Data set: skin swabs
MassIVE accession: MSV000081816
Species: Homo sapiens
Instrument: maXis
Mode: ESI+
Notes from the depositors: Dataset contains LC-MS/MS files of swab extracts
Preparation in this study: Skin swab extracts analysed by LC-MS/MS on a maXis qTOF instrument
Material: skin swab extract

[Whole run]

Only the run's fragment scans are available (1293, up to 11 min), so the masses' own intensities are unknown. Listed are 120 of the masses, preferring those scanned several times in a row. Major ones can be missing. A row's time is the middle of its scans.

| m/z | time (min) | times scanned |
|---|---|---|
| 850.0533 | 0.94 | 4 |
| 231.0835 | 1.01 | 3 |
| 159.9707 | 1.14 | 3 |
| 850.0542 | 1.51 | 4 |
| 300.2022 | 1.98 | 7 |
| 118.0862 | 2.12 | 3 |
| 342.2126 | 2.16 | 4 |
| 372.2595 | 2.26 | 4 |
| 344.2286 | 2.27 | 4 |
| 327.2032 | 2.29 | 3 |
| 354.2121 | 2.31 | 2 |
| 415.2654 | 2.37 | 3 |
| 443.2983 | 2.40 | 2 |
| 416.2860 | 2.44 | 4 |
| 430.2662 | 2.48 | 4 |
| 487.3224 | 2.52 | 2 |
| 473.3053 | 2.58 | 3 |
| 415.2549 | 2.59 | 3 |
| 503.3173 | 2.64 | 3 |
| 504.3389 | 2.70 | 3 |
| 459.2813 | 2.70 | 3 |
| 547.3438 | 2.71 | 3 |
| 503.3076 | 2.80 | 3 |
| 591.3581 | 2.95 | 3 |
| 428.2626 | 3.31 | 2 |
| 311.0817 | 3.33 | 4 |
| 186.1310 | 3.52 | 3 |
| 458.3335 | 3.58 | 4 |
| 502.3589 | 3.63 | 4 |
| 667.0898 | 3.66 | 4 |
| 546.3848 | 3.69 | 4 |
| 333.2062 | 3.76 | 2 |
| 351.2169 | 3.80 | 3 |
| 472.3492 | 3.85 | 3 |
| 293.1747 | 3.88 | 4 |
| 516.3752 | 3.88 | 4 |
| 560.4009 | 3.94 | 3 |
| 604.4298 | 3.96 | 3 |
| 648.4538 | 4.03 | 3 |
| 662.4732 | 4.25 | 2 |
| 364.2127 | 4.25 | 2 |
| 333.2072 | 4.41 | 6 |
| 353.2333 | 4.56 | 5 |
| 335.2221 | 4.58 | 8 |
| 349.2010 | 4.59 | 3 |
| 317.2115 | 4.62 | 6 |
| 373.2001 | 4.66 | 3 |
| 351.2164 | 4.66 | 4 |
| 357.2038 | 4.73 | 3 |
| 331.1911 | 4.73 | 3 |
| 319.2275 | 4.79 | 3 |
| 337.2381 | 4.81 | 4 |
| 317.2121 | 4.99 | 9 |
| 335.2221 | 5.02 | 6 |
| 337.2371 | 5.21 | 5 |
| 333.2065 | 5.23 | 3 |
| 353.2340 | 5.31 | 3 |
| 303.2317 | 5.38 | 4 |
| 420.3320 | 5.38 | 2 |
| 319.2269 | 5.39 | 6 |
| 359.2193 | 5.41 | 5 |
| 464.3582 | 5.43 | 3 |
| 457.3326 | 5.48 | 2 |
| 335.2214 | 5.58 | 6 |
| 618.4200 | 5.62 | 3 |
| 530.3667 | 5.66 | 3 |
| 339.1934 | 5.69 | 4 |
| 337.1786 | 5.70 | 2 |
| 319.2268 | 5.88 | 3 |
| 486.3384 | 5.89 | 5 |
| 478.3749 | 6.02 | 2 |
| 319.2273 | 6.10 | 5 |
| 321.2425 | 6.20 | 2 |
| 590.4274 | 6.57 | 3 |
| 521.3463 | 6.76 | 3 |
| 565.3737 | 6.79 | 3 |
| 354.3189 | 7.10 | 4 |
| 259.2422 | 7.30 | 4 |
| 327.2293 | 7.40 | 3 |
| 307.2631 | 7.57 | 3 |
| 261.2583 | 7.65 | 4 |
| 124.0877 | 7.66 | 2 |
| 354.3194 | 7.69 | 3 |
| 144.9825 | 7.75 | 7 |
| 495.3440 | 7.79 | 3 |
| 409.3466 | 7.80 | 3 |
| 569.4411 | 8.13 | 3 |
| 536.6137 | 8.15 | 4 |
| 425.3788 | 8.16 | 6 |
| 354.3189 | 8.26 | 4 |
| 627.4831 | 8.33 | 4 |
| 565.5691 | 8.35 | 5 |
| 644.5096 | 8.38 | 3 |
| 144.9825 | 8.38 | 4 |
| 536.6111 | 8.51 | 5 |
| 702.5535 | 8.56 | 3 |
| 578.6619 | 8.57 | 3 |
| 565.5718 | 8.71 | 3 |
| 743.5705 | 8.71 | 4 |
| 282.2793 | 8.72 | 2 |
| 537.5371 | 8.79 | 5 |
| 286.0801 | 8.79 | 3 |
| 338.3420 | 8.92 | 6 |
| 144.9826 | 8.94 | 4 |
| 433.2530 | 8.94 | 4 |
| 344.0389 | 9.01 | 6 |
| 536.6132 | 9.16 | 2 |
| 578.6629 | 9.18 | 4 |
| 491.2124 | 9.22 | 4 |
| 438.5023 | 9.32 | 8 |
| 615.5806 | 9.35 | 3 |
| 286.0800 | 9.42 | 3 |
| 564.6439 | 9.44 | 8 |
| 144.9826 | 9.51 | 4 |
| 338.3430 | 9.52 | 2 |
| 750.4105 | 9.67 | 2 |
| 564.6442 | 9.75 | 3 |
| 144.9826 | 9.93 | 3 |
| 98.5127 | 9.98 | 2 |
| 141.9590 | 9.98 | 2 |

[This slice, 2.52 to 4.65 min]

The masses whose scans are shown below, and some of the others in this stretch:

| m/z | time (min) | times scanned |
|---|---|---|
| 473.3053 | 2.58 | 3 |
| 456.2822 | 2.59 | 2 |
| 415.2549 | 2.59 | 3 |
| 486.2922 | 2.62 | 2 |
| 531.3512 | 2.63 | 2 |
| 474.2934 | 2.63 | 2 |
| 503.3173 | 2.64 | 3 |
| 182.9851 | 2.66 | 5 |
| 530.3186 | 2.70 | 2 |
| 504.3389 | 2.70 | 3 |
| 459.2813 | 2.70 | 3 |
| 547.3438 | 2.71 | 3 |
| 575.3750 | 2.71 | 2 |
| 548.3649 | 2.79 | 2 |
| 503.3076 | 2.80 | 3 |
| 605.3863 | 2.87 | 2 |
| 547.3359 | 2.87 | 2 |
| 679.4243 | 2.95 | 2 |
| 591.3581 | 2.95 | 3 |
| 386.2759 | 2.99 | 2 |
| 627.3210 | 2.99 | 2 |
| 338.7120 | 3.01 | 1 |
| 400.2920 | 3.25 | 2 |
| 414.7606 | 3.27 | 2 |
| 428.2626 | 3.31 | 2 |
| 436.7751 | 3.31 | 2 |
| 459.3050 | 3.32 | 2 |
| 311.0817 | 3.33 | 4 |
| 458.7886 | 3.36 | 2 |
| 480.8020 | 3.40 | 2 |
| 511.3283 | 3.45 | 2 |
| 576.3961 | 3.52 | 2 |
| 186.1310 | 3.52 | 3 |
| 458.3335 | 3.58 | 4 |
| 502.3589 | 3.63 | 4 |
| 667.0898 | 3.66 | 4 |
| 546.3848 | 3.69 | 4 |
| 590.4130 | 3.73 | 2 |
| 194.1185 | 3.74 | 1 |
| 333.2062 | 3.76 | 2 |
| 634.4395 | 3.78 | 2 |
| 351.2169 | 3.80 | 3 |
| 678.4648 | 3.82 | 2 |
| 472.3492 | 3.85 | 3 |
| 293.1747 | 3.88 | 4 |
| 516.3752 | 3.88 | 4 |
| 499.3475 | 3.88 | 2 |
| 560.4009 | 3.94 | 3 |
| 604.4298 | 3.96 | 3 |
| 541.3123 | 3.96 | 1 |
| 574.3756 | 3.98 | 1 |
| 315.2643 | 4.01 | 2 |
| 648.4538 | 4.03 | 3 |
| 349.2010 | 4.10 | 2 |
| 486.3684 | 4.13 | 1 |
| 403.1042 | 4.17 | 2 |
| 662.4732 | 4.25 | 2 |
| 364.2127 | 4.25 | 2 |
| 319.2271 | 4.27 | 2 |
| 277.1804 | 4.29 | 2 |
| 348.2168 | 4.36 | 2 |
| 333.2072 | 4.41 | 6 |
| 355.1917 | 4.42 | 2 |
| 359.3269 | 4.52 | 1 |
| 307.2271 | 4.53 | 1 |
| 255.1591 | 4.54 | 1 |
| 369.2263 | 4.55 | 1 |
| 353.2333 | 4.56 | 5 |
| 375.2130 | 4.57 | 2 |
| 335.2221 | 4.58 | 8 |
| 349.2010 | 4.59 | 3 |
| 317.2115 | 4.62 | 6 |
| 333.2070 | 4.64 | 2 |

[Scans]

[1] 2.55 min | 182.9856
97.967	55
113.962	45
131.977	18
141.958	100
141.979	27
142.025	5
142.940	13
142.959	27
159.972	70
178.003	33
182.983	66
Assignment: Reads as inorganic or metal-containing ion.

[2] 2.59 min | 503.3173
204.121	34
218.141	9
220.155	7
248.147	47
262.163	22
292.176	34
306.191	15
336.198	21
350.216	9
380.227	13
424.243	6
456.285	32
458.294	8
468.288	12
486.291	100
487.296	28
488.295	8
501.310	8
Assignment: Mass differences fit NH3 to 486.291. Ranked ion formulas (unconfirmed): C27H43N4O5+, score 0.11. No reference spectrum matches.

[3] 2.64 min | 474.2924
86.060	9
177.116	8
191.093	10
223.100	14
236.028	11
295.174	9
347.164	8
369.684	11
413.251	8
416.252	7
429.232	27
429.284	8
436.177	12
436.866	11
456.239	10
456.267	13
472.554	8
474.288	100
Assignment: Mass differences fit C2H7N to 429.232. By mass alone: 86.060 C4H8NO+. Formula: undetermined. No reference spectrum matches.

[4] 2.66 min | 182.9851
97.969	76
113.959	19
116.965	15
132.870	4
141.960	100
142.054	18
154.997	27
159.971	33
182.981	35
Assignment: Reads as inorganic or metal-containing ion.

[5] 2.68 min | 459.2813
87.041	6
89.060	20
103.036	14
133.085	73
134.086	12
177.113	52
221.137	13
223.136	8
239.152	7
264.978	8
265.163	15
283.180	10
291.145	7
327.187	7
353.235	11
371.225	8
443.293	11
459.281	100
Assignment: Likely decaethylene glycol, OCCOCCOCCOCCOCCOCCOCCOCCOCCOCCO (C20H42O11, [M+H]+). Class: Organooxygen compounds. This scan alone may not settle the call.
Structure candidates for C20H42O11 [M+H]+, most likely first:
decaethylene glycol, OCCOCCOCCOCCOCCOCCOCCOCCOCCOCCO (78%)
none of these (22%)

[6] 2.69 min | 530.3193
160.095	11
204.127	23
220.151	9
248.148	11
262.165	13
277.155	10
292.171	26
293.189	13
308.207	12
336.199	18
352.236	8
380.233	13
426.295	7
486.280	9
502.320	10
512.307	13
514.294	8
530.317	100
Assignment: Mass differences fit H2O to 512.307, CO to 502.320. Ranked ion formulas (unconfirmed): C29H44N3O6+, score 0.18. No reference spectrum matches.

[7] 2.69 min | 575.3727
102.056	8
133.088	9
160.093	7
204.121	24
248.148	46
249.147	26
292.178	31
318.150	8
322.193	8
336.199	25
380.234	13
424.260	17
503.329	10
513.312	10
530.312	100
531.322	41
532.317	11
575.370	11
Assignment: Mass differences fit C2H7N to 530.312. By mass alone: 102.056 C4H8NO2+. Formula: undetermined. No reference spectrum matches.

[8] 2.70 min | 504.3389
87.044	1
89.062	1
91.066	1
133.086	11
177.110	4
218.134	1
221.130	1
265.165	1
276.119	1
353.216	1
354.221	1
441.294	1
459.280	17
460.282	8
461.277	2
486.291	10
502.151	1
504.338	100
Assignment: Mass differences fit C2H7N to 459.280. By mass alone: 87.044 C4H7O2+. Formula: undetermined. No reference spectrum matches.

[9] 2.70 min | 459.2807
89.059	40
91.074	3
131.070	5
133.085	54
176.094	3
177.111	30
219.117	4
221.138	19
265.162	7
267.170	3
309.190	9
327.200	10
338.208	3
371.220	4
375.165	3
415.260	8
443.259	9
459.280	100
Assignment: [M+H]+ of C20H42O11. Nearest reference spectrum decaethylene glycol, OCCOCCOCCOCCOCCOCCOCCOCCOCCOCCO; the fit is partial, so an isomer is as likely. Class: Organooxygen compounds.

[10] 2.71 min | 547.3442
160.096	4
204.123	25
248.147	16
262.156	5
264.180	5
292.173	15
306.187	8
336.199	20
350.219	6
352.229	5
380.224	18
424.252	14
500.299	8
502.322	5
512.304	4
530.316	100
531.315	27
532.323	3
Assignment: Mass differences fit NH3 to 530.316. Formula: undetermined. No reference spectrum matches.

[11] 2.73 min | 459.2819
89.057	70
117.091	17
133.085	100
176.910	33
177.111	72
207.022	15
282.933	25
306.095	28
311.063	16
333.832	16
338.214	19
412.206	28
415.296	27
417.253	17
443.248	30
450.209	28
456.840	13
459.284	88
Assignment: Ion formula C20H43O11+; adduct and structure open. This scan alone may not settle the call.

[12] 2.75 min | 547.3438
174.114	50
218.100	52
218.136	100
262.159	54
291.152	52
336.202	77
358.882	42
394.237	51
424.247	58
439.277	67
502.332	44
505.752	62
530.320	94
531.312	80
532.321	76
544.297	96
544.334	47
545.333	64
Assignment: Mass differences fit NH3 to 530.320. Formula: undetermined. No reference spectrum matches.

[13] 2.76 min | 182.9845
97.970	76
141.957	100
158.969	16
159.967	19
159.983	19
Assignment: Reads as inorganic or metal-containing ion. This scan alone may not settle the call.

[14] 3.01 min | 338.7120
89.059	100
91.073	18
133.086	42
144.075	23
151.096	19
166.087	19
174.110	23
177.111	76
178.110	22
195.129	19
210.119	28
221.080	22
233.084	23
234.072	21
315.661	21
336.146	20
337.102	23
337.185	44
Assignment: By mass alone: 89.059 C4H9O2+. Formula: undetermined. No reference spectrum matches.

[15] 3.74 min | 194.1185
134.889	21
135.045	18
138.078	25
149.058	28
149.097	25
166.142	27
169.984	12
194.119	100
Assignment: Mass differences fit CH3NO to 149.097, C3H9N to 135.045. Tentative composition C11H16NO2+.

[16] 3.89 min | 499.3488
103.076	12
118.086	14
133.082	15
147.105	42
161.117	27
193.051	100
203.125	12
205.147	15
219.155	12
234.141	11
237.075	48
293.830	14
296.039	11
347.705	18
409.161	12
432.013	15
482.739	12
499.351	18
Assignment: By mass alone: 118.086 C5H12NO2+. Formula: undetermined. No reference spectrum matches.

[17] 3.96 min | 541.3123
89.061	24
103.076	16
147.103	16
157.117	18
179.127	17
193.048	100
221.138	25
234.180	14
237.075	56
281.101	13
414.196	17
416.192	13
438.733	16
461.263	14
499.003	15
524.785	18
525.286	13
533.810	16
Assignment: By mass alone: 89.061 C4H9O2+. Ranked ion formulas (unconfirmed): C30H46NaO7+, score 0.09. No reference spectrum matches.

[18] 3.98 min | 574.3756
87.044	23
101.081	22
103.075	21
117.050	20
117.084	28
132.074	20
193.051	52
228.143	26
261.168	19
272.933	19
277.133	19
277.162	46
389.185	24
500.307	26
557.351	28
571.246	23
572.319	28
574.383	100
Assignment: Mass differences fit NH3 to 557.351. By mass alone: 87.044 C4H7O2+. Formula: undetermined. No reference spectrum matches.

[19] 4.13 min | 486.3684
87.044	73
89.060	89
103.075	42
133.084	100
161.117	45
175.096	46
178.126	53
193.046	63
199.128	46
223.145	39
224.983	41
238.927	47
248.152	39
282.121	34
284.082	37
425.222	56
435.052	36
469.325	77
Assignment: By mass alone: 89.060 C4H9O2+, 87.044 C4H7O2+. Formula: undetermined. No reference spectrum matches.

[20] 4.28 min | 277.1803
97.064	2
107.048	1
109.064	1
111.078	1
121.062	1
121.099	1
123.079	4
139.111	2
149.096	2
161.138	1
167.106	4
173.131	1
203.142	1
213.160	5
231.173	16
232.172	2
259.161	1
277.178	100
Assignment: C17H25O3+; most likely C17H24O3 as [M+H]+. No structure assigned.
Structure candidates for C17H24O3 [M+H]+, most likely first:
13-Keto-8(14)-Podocarpen-18-oic acid, CC1(C(=O)O)CCCC2(C)C3CCC(=O)C=C3CCC12 (52%)
CC(C)=C1CC(C)(C(=O)O)C23CCCC12CC(=O)CC3 (7%)
CC1(C(=O)O)CCC2C(CCC3=CC(=O)CCC32C)C1 (3%)
none of these (38%)

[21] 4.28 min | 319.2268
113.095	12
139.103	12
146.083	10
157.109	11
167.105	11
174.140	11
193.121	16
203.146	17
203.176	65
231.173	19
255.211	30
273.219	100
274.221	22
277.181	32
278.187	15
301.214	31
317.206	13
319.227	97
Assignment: Ion formula C20H31O3+; adduct and structure open.
Structure candidates for C20H30O3 [M+H]+, most likely first:
Isosteviol, CC12CCC3C(CCC4C(C)(C(=O)O)CCCC34C)(CC1=O)C2 (23%)
none of these (77%)

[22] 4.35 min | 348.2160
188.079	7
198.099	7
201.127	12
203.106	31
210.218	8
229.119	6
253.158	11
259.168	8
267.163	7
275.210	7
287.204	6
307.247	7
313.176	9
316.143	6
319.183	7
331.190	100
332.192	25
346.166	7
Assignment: Mass differences fit NH3 to 331.190. Tentative composition C20H30NO4+.

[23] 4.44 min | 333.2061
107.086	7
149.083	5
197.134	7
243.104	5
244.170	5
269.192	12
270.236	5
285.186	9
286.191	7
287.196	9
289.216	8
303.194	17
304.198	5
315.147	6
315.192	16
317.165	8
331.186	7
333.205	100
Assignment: Mass differences fit CH2O to 303.194, CO2 to 289.216, CH2O2 + H2O to 269.192. Ion formula C20H29O4+; adduct and structure open.

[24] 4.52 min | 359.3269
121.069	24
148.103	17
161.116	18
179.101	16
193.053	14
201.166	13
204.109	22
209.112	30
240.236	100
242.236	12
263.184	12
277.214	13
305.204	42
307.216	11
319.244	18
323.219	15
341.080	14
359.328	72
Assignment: Tentative composition C20H43N2O3+. This scan alone may not settle the call. Much of the strong signal is not assigned to this ion.

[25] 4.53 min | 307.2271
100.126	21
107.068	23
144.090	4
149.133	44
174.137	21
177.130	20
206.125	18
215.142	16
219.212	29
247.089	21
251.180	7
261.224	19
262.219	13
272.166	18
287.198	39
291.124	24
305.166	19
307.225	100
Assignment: By mass alone: 149.133 C11H17+. Ranked ion formulas (unconfirmed): C19H31O3+, score 0.46. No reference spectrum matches.

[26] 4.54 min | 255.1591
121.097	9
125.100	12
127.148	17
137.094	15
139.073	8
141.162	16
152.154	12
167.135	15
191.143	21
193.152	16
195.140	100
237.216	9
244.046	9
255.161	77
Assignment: Mass differences fit CH2O2 + H2O to 191.143. Tentative composition C14H23O4+. This scan alone may not settle the call. Much of the strong signal is not assigned to this ion.

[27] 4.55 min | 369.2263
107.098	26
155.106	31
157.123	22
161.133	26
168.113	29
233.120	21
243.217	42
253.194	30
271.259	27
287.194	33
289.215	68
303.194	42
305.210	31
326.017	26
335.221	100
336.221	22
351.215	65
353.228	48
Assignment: Mass differences fit H2O to 351.215, CH2O2 + H2O to 305.210. Tentative composition C20H33O6+.

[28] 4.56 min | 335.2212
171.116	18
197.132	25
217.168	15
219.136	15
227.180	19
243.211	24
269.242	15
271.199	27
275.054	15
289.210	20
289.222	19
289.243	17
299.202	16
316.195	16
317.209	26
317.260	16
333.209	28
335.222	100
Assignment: Mass differences fit H2O to 317.209, 2 H2O to 299.202. C20H31O4+; most likely C20H30O4 as [M+H]+. No structure assigned.

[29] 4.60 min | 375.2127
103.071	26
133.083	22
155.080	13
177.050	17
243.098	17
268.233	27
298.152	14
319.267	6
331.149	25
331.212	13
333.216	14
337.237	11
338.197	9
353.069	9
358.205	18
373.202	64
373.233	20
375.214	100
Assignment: Ion formula C20H32NaO5+; adduct and structure open. Another ion of the same compound would help confirm this.

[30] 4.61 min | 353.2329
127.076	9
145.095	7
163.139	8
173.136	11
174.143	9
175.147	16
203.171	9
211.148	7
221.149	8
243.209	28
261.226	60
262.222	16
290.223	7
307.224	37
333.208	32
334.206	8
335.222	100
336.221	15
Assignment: Mass differences fit H2O to 335.222. Tentative composition C20H33O5+.

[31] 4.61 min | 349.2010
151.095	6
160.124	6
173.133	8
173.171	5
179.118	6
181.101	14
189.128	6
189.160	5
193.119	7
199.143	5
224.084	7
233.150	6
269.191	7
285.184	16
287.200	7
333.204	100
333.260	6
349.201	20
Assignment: Mass differences fit CH2O2 + H2O to 285.184. Tentative composition C20H29O5+.

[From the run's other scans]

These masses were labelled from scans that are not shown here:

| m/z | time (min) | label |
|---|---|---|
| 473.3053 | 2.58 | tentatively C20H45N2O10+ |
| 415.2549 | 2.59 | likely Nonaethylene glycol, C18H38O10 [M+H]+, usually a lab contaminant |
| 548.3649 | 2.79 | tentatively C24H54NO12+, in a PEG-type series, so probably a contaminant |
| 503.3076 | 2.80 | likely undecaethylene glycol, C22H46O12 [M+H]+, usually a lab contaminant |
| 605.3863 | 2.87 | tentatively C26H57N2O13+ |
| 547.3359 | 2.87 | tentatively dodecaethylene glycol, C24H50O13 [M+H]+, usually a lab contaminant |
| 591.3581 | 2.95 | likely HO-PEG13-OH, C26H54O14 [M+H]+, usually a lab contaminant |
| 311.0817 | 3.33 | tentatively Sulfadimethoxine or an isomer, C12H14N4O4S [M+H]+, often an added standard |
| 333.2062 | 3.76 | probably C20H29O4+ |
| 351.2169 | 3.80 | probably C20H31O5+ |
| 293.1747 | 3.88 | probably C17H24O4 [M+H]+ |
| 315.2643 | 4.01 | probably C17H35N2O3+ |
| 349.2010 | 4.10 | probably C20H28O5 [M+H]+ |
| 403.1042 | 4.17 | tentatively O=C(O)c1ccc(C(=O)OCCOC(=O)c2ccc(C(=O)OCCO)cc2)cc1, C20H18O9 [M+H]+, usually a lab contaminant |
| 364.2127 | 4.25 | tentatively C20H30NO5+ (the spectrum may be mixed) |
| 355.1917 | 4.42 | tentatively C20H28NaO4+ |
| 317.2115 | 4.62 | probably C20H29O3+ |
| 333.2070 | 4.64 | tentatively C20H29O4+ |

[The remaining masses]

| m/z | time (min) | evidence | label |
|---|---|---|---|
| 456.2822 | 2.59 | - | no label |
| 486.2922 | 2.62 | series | likely an ethoxylated polymer, in a series 44.026 Da apart in neutral mass |
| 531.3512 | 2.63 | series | likely an ethoxylated polymer, in a series 44.026 Da apart in neutral mass |
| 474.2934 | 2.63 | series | likely an ethoxylated polymer, in a series 44.026 Da apart in neutral mass |
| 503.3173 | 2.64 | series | likely an ethoxylated polymer, in a series 44.026 Da apart in neutral mass |
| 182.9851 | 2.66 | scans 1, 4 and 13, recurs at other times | probably an inorganic or metal-containing ion (perhaps background, or a peak's tail) |
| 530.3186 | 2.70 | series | likely an ethoxylated polymer, in a series 44.026 Da apart in neutral mass |
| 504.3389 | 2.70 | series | likely an ethoxylated polymer, in a series 44.026 Da apart in neutral mass |
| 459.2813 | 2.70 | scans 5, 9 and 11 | likely decaethylene glycol, C20H42O11 [M+H]+, usually a lab contaminant |
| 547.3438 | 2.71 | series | likely an ethoxylated polymer, in a series 44.026 Da apart in neutral mass |
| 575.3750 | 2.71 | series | likely an ethoxylated polymer, in a series 44.026 Da apart in neutral mass |
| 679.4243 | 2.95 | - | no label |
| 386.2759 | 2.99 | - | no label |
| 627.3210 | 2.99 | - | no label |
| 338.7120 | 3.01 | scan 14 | no label |
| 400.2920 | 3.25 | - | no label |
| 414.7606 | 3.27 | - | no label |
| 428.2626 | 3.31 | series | likely an ethoxylated polymer, in a series 44.026 Da apart in neutral mass |
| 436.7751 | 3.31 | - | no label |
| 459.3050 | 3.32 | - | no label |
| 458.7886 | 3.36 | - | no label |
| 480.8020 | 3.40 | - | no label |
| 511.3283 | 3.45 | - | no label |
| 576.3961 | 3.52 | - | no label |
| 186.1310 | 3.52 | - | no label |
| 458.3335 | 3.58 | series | likely an ethoxylated polymer, in a series 44.026 Da apart in neutral mass |
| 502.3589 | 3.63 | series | likely an ethoxylated polymer, in a series 44.026 Da apart in neutral mass |
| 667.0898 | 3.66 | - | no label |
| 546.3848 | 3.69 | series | likely an ethoxylated polymer, in a series 44.026 Da apart in neutral mass |
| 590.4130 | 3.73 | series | likely an ethoxylated polymer, in a series 44.026 Da apart in neutral mass |
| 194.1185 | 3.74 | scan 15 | tentatively C11H16NO2+ |
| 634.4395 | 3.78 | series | likely an ethoxylated polymer, in a series 44.026 Da apart in neutral mass |
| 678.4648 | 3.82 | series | likely an ethoxylated polymer, in a series 44.026 Da apart in neutral mass |
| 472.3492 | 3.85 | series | likely an ethoxylated polymer, in a series 44.026 Da apart in neutral mass |
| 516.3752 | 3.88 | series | likely an ethoxylated polymer, in a series 44.026 Da apart in neutral mass |
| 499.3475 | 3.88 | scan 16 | no label |
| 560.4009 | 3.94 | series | likely an ethoxylated polymer, in a series 44.026 Da apart in neutral mass |
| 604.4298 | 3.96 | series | likely an ethoxylated polymer, in a series 44.026 Da apart in neutral mass |
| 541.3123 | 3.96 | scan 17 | no label |
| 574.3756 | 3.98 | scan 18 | no label |
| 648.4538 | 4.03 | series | likely an ethoxylated polymer, in a series 44.026 Da apart in neutral mass |
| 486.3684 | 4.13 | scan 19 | no label |
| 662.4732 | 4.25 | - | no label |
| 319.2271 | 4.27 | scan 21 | C20H31O3+ |
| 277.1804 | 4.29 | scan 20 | probably C17H24O3 [M+H]+ |
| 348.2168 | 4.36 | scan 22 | tentatively C20H30NO4+ |
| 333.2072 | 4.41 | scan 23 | probably C20H29O4+ |
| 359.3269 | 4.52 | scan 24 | tentatively C20H43N2O3+ (the spectrum may be mixed) |
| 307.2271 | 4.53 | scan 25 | no label |
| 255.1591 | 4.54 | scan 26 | tentatively C14H23O4+ (the spectrum may be mixed) |
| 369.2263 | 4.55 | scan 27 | tentatively C20H33O6+ |
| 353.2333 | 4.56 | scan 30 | tentatively C20H33O5+ |
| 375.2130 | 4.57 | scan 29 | probably C20H32NaO5+ |
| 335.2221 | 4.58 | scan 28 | probably C20H30O4 [M+H]+ |
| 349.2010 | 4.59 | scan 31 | tentatively C20H29O5+ |